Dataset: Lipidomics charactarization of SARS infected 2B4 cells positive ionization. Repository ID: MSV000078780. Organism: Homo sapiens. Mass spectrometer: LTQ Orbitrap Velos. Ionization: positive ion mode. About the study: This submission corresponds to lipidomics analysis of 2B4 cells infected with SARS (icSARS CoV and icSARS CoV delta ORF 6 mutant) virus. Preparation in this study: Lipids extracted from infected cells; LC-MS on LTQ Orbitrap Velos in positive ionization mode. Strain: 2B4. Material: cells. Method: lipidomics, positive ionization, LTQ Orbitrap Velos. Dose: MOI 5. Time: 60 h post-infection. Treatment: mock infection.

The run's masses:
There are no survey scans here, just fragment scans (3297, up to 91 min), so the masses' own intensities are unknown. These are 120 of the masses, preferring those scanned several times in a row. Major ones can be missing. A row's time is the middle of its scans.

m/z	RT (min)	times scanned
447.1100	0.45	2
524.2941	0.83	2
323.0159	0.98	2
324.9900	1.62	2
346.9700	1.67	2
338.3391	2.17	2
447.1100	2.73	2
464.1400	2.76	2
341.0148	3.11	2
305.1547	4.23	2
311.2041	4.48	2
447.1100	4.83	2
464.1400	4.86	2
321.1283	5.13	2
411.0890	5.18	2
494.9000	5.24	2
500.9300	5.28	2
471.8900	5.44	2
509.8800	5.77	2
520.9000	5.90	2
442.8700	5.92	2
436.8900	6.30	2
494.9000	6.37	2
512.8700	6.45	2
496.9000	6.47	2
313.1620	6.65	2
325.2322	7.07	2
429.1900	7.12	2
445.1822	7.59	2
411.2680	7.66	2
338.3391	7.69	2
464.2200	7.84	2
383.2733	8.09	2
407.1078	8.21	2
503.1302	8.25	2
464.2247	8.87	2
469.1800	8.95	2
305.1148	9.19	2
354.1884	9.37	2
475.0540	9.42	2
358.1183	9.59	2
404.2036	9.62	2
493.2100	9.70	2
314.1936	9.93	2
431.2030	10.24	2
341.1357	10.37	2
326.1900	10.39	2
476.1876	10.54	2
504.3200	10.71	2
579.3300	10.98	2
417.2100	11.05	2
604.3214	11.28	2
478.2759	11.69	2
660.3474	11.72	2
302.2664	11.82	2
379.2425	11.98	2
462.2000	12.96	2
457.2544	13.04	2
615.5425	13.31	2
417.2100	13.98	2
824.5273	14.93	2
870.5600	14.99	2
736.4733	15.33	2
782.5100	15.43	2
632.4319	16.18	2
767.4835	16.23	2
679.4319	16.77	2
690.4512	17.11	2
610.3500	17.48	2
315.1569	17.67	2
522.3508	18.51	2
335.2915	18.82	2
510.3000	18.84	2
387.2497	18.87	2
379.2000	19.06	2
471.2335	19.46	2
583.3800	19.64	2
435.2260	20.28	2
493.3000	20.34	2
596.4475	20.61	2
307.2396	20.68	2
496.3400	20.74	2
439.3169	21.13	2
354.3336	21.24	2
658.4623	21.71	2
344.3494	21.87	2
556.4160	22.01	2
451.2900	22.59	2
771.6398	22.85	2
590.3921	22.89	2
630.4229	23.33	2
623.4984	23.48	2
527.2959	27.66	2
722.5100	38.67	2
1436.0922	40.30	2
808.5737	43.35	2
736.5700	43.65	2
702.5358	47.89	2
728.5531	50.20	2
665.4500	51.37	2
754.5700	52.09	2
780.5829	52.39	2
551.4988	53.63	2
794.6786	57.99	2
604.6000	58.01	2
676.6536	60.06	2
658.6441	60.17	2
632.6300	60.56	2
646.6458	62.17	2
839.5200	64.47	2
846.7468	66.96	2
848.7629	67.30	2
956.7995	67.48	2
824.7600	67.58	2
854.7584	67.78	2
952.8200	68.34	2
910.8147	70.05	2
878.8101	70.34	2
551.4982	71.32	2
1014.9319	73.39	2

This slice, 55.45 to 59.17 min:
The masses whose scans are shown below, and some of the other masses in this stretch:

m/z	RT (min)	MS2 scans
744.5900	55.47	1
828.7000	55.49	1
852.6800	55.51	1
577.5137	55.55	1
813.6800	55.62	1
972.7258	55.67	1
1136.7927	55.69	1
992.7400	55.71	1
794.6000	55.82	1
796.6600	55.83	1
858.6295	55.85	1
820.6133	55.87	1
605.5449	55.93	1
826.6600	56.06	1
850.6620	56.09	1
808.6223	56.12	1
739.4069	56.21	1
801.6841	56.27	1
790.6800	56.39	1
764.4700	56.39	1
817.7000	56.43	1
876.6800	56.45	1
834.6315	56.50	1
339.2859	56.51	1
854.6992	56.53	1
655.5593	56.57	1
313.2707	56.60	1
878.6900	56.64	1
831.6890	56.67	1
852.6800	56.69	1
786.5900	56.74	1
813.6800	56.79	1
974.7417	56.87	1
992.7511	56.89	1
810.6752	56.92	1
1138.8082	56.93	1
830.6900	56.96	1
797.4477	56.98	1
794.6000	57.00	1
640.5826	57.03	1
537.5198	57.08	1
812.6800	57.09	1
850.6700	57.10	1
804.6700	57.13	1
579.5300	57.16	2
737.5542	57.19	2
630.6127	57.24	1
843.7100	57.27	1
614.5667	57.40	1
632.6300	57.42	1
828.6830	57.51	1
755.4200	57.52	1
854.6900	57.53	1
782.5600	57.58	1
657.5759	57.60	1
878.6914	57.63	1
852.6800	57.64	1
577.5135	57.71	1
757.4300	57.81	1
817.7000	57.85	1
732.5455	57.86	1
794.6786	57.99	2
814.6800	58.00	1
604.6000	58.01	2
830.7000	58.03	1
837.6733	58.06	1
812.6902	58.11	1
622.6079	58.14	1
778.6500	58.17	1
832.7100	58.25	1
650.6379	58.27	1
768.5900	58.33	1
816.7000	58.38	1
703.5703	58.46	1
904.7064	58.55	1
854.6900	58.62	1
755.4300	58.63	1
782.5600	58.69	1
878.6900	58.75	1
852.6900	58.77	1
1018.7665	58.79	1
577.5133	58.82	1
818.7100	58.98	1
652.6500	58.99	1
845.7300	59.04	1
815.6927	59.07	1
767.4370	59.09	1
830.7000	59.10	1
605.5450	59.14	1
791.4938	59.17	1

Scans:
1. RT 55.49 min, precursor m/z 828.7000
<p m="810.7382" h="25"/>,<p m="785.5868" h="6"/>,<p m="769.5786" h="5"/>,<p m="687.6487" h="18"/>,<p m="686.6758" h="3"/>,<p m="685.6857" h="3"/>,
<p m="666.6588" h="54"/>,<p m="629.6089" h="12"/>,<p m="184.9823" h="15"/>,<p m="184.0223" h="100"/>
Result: Best ion formula, uncertain: C52H94NO6+.
Peak formulas, by exact mass: 687.6487: C45H85NO3+•; 184.0223: C7H6NO5+

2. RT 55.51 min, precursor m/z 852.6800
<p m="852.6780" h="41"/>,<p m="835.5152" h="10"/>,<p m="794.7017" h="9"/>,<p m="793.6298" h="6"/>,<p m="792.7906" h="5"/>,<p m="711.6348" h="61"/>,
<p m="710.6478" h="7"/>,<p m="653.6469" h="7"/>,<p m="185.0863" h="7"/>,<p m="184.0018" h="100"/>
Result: Best ion formula, uncertain: C50H95NO7P+. This scan alone may not settle the call.
Peak formulas, by exact mass: 852.6780: C50H95NO7P+ precursor; 711.6348: C44H88O4P+ (loss of C6H7NO3)

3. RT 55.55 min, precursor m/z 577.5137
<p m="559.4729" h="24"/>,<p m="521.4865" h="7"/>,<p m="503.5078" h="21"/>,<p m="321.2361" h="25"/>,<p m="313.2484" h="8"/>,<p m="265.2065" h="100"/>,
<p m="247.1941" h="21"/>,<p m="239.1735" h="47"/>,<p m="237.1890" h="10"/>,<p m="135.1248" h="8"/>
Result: Best ion formula, uncertain: C37H69O4+. This scan alone may not settle the call.

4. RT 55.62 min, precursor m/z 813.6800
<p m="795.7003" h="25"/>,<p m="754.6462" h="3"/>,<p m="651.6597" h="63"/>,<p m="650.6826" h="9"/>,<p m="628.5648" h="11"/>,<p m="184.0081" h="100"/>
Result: Best ion formula, uncertain: C47H94N2O6P+. This scan alone may not settle the call.

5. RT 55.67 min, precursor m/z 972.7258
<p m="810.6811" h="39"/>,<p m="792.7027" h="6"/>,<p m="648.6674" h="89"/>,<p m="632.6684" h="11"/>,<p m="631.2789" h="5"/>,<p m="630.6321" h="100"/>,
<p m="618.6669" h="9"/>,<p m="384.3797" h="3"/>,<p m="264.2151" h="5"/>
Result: Best ion formula, uncertain: C54H102NO13+. This scan alone may not settle the call.

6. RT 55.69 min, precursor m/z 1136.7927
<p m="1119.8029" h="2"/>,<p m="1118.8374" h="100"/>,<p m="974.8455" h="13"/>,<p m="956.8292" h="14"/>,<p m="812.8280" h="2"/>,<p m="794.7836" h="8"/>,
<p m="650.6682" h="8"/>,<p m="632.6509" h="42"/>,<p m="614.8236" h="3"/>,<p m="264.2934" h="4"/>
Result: Best ion formula, uncertain: C60H114NO18+. This scan alone may not settle the call. Much of the strong signal is not assigned to this ion.

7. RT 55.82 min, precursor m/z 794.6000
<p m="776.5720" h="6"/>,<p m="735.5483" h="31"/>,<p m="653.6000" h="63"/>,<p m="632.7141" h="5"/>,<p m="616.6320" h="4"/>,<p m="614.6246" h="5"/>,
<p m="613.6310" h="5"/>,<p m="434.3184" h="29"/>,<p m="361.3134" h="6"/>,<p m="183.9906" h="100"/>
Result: C46H85NO7P+; most likely C46H84NO7P as [M+H]+. No structure assigned. This scan alone may not settle the call.
Peak formulas, by exact mass: 735.5483: C43H78NO6P+•; 183.9906: C7H5O4P+•

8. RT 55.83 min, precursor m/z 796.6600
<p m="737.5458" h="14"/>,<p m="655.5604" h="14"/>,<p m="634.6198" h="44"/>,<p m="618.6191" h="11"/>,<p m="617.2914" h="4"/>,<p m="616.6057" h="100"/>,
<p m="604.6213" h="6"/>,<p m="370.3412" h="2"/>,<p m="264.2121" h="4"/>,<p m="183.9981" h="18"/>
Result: The ion is C47H90NO8+.

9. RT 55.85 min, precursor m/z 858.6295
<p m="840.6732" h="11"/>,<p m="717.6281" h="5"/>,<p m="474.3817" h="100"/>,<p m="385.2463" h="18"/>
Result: Tentatively the lipid PE 46:6 (C51H90NO8P, [M+H-H2O]+). This scan alone may not settle the call.
Peak formulas, by exact mass: 385.2463: C21H38O4P+

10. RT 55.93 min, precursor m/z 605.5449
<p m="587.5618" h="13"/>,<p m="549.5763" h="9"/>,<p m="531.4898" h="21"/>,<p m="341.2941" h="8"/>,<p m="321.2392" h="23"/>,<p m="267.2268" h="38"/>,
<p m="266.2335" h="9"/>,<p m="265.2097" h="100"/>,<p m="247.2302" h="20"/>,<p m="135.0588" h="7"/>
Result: Best ion formula, uncertain: C39H73O4+. This scan alone may not settle the call.

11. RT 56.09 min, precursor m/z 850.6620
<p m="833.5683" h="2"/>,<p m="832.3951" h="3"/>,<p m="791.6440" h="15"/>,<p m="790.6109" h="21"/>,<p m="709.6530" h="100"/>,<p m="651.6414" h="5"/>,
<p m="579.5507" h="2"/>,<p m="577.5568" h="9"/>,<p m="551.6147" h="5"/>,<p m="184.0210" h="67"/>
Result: Best ion formula, uncertain: C50H93NO7P+.

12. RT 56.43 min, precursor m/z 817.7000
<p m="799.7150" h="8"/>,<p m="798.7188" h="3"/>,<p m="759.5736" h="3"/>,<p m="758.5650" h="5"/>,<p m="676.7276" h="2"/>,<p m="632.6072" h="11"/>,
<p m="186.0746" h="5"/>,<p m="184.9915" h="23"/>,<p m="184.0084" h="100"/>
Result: Best ion formula, uncertain: C47H96N2O6P+. What was isolated is the M+2 isotope of that ion.

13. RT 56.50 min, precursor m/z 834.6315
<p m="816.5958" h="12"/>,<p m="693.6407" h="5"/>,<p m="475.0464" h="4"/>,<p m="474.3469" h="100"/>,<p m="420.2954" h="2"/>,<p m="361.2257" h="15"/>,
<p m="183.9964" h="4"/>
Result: Best ion formula, uncertain: C49H89NO7P+. This scan alone may not settle the call.
Peak formulas, by exact mass: 816.5958: C49H85O7P+•

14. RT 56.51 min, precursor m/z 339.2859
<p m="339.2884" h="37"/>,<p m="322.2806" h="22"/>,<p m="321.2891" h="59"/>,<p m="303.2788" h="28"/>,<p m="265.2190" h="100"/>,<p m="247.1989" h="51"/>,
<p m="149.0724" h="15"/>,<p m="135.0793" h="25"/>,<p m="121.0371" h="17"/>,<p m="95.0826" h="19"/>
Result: Best ion formula, uncertain: C21H39O3+. This scan alone may not settle the call. Much of the strong signal is not assigned to this ion.

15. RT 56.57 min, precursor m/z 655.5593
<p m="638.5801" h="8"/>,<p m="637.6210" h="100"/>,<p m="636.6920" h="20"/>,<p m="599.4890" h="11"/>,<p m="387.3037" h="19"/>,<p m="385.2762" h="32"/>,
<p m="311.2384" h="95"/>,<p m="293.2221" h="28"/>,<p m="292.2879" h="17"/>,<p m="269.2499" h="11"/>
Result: Best ion formula, uncertain: C43H75O4+. This scan alone may not settle the call. Much of the strong signal is not assigned to this ion.

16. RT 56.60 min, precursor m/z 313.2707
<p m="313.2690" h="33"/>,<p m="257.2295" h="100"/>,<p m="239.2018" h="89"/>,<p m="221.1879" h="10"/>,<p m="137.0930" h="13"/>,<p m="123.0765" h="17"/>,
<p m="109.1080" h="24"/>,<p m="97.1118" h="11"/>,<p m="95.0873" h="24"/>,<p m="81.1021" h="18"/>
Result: Best ion formula, uncertain: C19H37O3+. This scan alone may not settle the call. Much of the strong signal is not assigned to this ion.

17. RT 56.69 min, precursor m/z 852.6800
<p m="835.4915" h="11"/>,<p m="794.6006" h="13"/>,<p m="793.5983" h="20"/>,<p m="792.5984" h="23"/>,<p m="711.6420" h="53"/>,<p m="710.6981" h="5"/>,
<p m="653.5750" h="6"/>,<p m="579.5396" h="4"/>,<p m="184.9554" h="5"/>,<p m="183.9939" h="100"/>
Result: Best ion formula, uncertain: C50H95NO7P+. This scan alone may not settle the call.
Peak formulas, by exact mass: 794.6006: C46H85NO7P+ (loss of C4H10); 792.5984: C47H85O7P+•; 710.6981: C45H92NO4+ (loss of C5H3O3P)

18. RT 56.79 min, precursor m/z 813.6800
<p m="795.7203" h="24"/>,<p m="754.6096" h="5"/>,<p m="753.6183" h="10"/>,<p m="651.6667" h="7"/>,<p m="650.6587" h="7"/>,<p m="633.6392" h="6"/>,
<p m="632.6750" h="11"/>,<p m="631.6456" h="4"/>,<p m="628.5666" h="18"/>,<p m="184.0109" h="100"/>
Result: Best ion formula, uncertain: C47H94N2O6P+. This scan alone may not settle the call.

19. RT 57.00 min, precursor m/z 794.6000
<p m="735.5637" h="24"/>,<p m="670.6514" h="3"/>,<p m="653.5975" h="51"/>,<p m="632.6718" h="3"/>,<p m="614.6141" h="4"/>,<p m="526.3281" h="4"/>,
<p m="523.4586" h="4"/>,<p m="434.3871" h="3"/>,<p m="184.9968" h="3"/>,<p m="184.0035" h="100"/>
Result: Best ion formula, uncertain: C46H85NO7P+. This scan alone may not settle the call.

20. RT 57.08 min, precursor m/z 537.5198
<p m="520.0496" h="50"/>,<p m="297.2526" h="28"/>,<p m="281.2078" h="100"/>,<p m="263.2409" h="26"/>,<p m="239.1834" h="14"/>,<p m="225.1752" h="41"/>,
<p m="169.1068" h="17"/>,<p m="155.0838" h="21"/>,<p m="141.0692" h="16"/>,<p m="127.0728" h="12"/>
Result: Fragments with one fitting formula: 169.1068 C7H13N4O+, 155.0838 C12H11+, 141.0692 C11H9+. No confident formula. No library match.

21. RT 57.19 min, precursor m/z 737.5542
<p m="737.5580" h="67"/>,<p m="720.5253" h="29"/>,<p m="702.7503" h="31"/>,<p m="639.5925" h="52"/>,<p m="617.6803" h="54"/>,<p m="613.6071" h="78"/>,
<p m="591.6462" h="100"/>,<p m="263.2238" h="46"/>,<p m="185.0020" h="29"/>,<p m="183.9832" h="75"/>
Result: Best ion formula, uncertain: C42H78N2O6P+. This scan alone may not settle the call.

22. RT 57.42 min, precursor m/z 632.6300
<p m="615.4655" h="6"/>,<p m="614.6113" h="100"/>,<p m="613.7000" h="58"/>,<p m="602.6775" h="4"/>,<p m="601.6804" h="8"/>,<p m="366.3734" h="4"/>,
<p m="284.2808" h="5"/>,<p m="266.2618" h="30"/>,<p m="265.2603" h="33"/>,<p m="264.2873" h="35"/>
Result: The ion is C42H82NO2+. This scan alone may not settle the call.

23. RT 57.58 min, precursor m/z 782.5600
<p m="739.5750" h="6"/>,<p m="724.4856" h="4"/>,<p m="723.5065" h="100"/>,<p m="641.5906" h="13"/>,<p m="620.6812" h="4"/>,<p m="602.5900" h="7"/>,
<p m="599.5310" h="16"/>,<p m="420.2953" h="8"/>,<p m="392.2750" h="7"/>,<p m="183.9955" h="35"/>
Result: Best ion formula, uncertain: C42H82NNaO8P+. This scan alone may not settle the call. Much of the strong signal is not assigned to this ion.

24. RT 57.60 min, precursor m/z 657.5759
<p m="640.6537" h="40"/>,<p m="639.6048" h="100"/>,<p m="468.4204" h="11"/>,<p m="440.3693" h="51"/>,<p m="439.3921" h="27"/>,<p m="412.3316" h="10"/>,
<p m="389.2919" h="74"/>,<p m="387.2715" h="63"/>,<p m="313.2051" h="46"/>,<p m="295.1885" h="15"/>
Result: The ion is C43H77O4+. This scan alone may not settle the call. Much of the strong signal is not assigned to this ion.

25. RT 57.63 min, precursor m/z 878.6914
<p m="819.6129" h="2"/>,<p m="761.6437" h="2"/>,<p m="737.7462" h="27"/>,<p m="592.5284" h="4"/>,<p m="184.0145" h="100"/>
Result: Best ion formula, uncertain: C52H97NO7P+. This scan alone may not settle the call.
Peak formulas, by exact mass: 184.0145: C7H7NO3P+

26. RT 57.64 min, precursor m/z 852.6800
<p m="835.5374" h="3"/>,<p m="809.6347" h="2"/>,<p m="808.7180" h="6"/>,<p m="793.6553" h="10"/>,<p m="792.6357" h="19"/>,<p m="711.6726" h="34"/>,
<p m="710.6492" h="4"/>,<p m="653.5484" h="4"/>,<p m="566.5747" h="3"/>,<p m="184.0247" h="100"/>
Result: Best ion formula, uncertain: C50H95NO7P+. This scan alone may not settle the call.

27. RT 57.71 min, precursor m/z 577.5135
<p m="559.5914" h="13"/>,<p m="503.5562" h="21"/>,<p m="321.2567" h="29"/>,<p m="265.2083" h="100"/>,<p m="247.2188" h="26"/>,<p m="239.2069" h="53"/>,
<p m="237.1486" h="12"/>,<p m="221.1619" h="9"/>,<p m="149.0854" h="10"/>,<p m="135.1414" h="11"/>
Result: The ion is C37H69O4+. This scan alone may not settle the call.

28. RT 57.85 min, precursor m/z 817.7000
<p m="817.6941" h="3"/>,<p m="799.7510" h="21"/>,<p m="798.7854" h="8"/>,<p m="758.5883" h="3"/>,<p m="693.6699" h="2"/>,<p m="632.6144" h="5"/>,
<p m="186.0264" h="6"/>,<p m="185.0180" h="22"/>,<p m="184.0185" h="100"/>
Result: Best ion formula, uncertain: C47H96N2O6P+. What was isolated is the M+2 isotope of that ion.

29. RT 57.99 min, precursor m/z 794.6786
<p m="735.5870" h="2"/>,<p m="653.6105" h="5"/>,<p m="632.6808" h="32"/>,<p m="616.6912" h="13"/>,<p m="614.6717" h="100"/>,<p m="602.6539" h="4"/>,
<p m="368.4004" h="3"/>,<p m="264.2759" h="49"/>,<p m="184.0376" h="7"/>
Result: Best ion formula, uncertain: C48H92NO7+.

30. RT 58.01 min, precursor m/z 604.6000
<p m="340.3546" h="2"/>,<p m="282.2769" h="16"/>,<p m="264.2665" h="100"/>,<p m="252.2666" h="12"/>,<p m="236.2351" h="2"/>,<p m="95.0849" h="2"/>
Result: The fragments point to ceramide: Cer 18:1;O2/22:0, C40H79NO3, [M+H-H2O]+.
Peak formulas, by exact mass: 282.2769: C18H36NO+; 264.2665: C18H34N+; 252.2666: C17H34N+

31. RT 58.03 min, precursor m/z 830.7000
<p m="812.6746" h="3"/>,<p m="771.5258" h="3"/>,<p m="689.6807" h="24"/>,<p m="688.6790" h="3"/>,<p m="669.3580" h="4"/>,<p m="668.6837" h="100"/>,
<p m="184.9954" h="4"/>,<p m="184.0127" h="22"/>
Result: Best ion formula, uncertain: C48H96NO9+. This scan alone may not settle the call.

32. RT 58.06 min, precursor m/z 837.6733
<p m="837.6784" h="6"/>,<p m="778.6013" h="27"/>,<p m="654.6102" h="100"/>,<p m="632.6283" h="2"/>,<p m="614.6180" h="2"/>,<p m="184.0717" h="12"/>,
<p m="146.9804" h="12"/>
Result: Probably SM 42:1;O2, C47H95N2O6P, as [M+Na]+.
Peak formulas, by exact mass: 837.6784: C47H95N2NaO6P+ precursor; 778.6013: C44H86NNaO6P+ (loss of C3H9N); 654.6102: C42H81NNaO2+ (loss of C5H14NO4P); 146.9804: C2H5NaO4P+

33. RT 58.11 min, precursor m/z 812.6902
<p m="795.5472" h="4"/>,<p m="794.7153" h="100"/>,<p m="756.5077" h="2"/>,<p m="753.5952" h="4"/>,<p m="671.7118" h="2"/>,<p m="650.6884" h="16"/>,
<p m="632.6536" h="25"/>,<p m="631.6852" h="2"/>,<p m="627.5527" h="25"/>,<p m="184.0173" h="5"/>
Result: The ion is C48H94NO8+. This scan alone may not settle the call. Much of the strong signal is not assigned to this ion.

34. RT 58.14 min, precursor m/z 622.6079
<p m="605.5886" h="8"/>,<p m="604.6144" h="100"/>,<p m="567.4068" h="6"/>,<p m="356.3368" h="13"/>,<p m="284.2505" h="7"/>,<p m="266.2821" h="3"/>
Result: The ion is C40H80NO3+. This scan alone may not settle the call.

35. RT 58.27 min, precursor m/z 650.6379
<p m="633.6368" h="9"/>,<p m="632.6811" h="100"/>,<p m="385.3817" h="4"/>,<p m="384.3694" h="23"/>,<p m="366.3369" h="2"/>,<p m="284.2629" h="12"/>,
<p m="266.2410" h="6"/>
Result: Best ion formula, uncertain: C42H84NO3+. This scan alone may not settle the call.

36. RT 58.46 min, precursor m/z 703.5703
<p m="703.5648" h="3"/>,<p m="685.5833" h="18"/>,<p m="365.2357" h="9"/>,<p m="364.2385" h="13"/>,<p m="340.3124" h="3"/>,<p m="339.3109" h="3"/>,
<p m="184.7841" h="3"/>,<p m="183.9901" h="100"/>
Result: Ranked ion formulas (unconfirmed): C39H80N2O6P+ 0.16. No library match.

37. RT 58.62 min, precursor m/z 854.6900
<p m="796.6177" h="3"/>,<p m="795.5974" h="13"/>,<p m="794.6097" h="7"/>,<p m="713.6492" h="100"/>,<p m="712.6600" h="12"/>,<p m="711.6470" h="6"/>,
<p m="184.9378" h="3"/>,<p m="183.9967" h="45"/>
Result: Best ion formula, uncertain: C50H97NO7P+. This scan alone may not settle the call.

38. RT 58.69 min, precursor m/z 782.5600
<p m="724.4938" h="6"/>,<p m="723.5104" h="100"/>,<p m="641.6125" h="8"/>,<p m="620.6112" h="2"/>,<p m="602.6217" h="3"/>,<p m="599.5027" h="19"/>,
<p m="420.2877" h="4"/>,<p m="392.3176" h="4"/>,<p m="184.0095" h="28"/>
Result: Tentatively the lipid PC 34:1 (C42H82NO8P, [M+Na]+). This scan alone may not settle the call.
Peak formulas, by exact mass: 420.2877: C28H38NO2+

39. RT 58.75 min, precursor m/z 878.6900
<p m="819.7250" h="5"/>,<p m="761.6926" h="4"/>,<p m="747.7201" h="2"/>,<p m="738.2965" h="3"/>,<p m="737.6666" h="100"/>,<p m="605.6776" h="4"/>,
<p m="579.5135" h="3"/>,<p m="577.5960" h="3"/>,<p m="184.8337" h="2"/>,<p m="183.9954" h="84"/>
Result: Best ion formula, uncertain: C52H97NO7P+. This scan alone may not settle the call.

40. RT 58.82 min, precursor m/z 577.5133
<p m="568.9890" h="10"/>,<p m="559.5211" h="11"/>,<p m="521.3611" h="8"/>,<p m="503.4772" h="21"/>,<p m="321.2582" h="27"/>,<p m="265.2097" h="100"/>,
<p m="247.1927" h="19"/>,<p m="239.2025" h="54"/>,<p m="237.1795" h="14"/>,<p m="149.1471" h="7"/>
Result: Best ion formula, uncertain: C37H69O4+. This scan alone may not settle the call.

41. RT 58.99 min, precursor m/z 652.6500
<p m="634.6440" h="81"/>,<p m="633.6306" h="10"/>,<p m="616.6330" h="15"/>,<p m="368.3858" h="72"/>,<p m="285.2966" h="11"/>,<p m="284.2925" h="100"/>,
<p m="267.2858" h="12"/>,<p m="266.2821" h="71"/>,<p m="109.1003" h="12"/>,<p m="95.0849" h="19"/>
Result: Fragments with one fitting formula: 109.1003 C8H13+, 95.0849 C7H11+. No confident formula. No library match.

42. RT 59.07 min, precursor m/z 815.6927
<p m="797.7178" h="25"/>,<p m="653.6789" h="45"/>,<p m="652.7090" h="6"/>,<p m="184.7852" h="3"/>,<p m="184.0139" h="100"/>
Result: Tentatively the lipid SM 42:1;O2 (C47H95N2O6P, [M+H]+).
Peak formulas, by exact mass: 184.0139: C7H7NO3P+

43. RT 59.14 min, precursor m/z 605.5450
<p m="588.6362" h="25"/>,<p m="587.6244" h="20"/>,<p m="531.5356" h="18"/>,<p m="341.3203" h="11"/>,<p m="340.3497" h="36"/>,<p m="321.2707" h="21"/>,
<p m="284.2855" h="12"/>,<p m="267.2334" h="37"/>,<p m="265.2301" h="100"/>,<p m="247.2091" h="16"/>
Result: The ion is C39H73O4+. This scan alone may not settle the call.

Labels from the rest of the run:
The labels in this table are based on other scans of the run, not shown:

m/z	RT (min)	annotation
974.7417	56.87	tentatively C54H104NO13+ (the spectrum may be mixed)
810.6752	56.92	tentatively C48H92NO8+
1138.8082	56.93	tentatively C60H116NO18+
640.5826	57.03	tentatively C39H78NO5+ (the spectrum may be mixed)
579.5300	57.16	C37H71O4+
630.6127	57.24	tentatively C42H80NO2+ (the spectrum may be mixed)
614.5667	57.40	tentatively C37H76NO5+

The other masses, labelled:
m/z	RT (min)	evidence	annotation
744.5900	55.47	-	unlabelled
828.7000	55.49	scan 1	tentatively C52H94NO6+
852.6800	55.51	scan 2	tentatively C50H95NO7P+
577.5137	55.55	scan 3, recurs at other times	tentatively C37H69O4+ (perhaps background, or a peak's tail)
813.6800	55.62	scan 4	tentatively C47H94N2O6P+
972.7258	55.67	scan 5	tentatively C54H102NO13+
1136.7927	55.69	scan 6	tentatively C60H114NO18+ (the spectrum may be mixed)
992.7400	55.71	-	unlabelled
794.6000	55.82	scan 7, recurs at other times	probably C46H84NO7P [M+H]+ (perhaps background, or a peak's tail)
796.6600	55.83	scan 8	probably C47H90NO8+
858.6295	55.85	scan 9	tentatively PE 46:6, C51H90NO8P [M+H-H2O]+
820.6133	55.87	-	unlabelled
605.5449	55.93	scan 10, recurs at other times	tentatively C39H73O4+ (perhaps background, or a peak's tail)
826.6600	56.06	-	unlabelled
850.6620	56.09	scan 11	tentatively C50H93NO7P+
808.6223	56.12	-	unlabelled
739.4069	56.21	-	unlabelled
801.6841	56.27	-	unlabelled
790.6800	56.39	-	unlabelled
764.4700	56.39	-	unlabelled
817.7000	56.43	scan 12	perhaps an isotope peak of C47H96N2O6P+
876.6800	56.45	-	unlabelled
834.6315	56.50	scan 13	tentatively C49H89NO7P+
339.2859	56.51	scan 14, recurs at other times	tentatively C21H39O3+ (the spectrum may be mixed) (perhaps background, or a peak's tail)
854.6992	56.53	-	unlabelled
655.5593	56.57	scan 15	tentatively C43H75O4+ (the spectrum may be mixed)
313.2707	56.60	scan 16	tentatively C19H37O3+ (the spectrum may be mixed)
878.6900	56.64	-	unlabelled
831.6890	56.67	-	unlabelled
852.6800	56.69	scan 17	tentatively C50H95NO7P+
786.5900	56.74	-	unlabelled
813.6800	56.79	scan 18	tentatively C47H94N2O6P+
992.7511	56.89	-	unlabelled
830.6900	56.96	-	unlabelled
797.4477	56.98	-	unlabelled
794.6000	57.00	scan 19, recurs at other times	tentatively C46H85NO7P+ (perhaps background, or a peak's tail)
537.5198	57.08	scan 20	unlabelled
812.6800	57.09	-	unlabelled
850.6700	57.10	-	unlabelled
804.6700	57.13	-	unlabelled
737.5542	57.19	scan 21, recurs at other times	tentatively C42H78N2O6P+ (perhaps background, or a peak's tail)
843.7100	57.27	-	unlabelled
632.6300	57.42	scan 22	probably C42H82NO2+
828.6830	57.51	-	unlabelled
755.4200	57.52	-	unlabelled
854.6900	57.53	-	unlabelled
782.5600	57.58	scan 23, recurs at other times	tentatively C42H82NNaO8P+ (the spectrum may be mixed) (perhaps background, or a peak's tail)
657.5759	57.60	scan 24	probably C43H77O4+ (the spectrum may be mixed)
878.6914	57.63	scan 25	tentatively C52H97NO7P+
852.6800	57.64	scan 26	tentatively C50H95NO7P+
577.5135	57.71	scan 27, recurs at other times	probably C37H69O4+ (perhaps background, or a peak's tail)
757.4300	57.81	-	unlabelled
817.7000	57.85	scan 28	perhaps an isotope peak of C47H96N2O6P+
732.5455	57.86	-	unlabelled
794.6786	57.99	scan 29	tentatively C48H92NO7+
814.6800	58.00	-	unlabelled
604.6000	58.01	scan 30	Cer 18:1;O2/22:0, C40H79NO3 [M+H-H2O]+
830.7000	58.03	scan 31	tentatively C48H96NO9+
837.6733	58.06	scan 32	likely SM 42:1;O2, C47H95N2O6P [M+Na]+
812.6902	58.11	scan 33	probably C48H94NO8+ (the spectrum may be mixed)
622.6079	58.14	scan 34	probably C40H80NO3+
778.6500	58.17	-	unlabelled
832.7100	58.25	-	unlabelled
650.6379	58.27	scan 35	tentatively C42H84NO3+
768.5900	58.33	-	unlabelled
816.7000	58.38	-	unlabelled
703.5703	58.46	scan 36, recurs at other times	unlabelled (perhaps background, or a peak's tail)
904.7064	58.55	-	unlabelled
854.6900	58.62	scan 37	tentatively C50H97NO7P+
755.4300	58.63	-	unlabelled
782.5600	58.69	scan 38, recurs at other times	tentatively PC 34:1, C42H82NO8P [M+Na]+ (perhaps background, or a peak's tail)
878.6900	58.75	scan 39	tentatively C52H97NO7P+
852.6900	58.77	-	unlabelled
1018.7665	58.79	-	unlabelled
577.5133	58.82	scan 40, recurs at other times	tentatively C37H69O4+ (perhaps background, or a peak's tail)
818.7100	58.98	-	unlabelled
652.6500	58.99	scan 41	unlabelled
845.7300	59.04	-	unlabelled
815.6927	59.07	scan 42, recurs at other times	tentatively SM 42:1;O2, C47H95N2O6P [M+H]+ (perhaps background, or a peak's tail)
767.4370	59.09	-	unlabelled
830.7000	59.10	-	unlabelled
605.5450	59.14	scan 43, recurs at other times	probably C39H73O4+ (perhaps background, or a peak's tail)
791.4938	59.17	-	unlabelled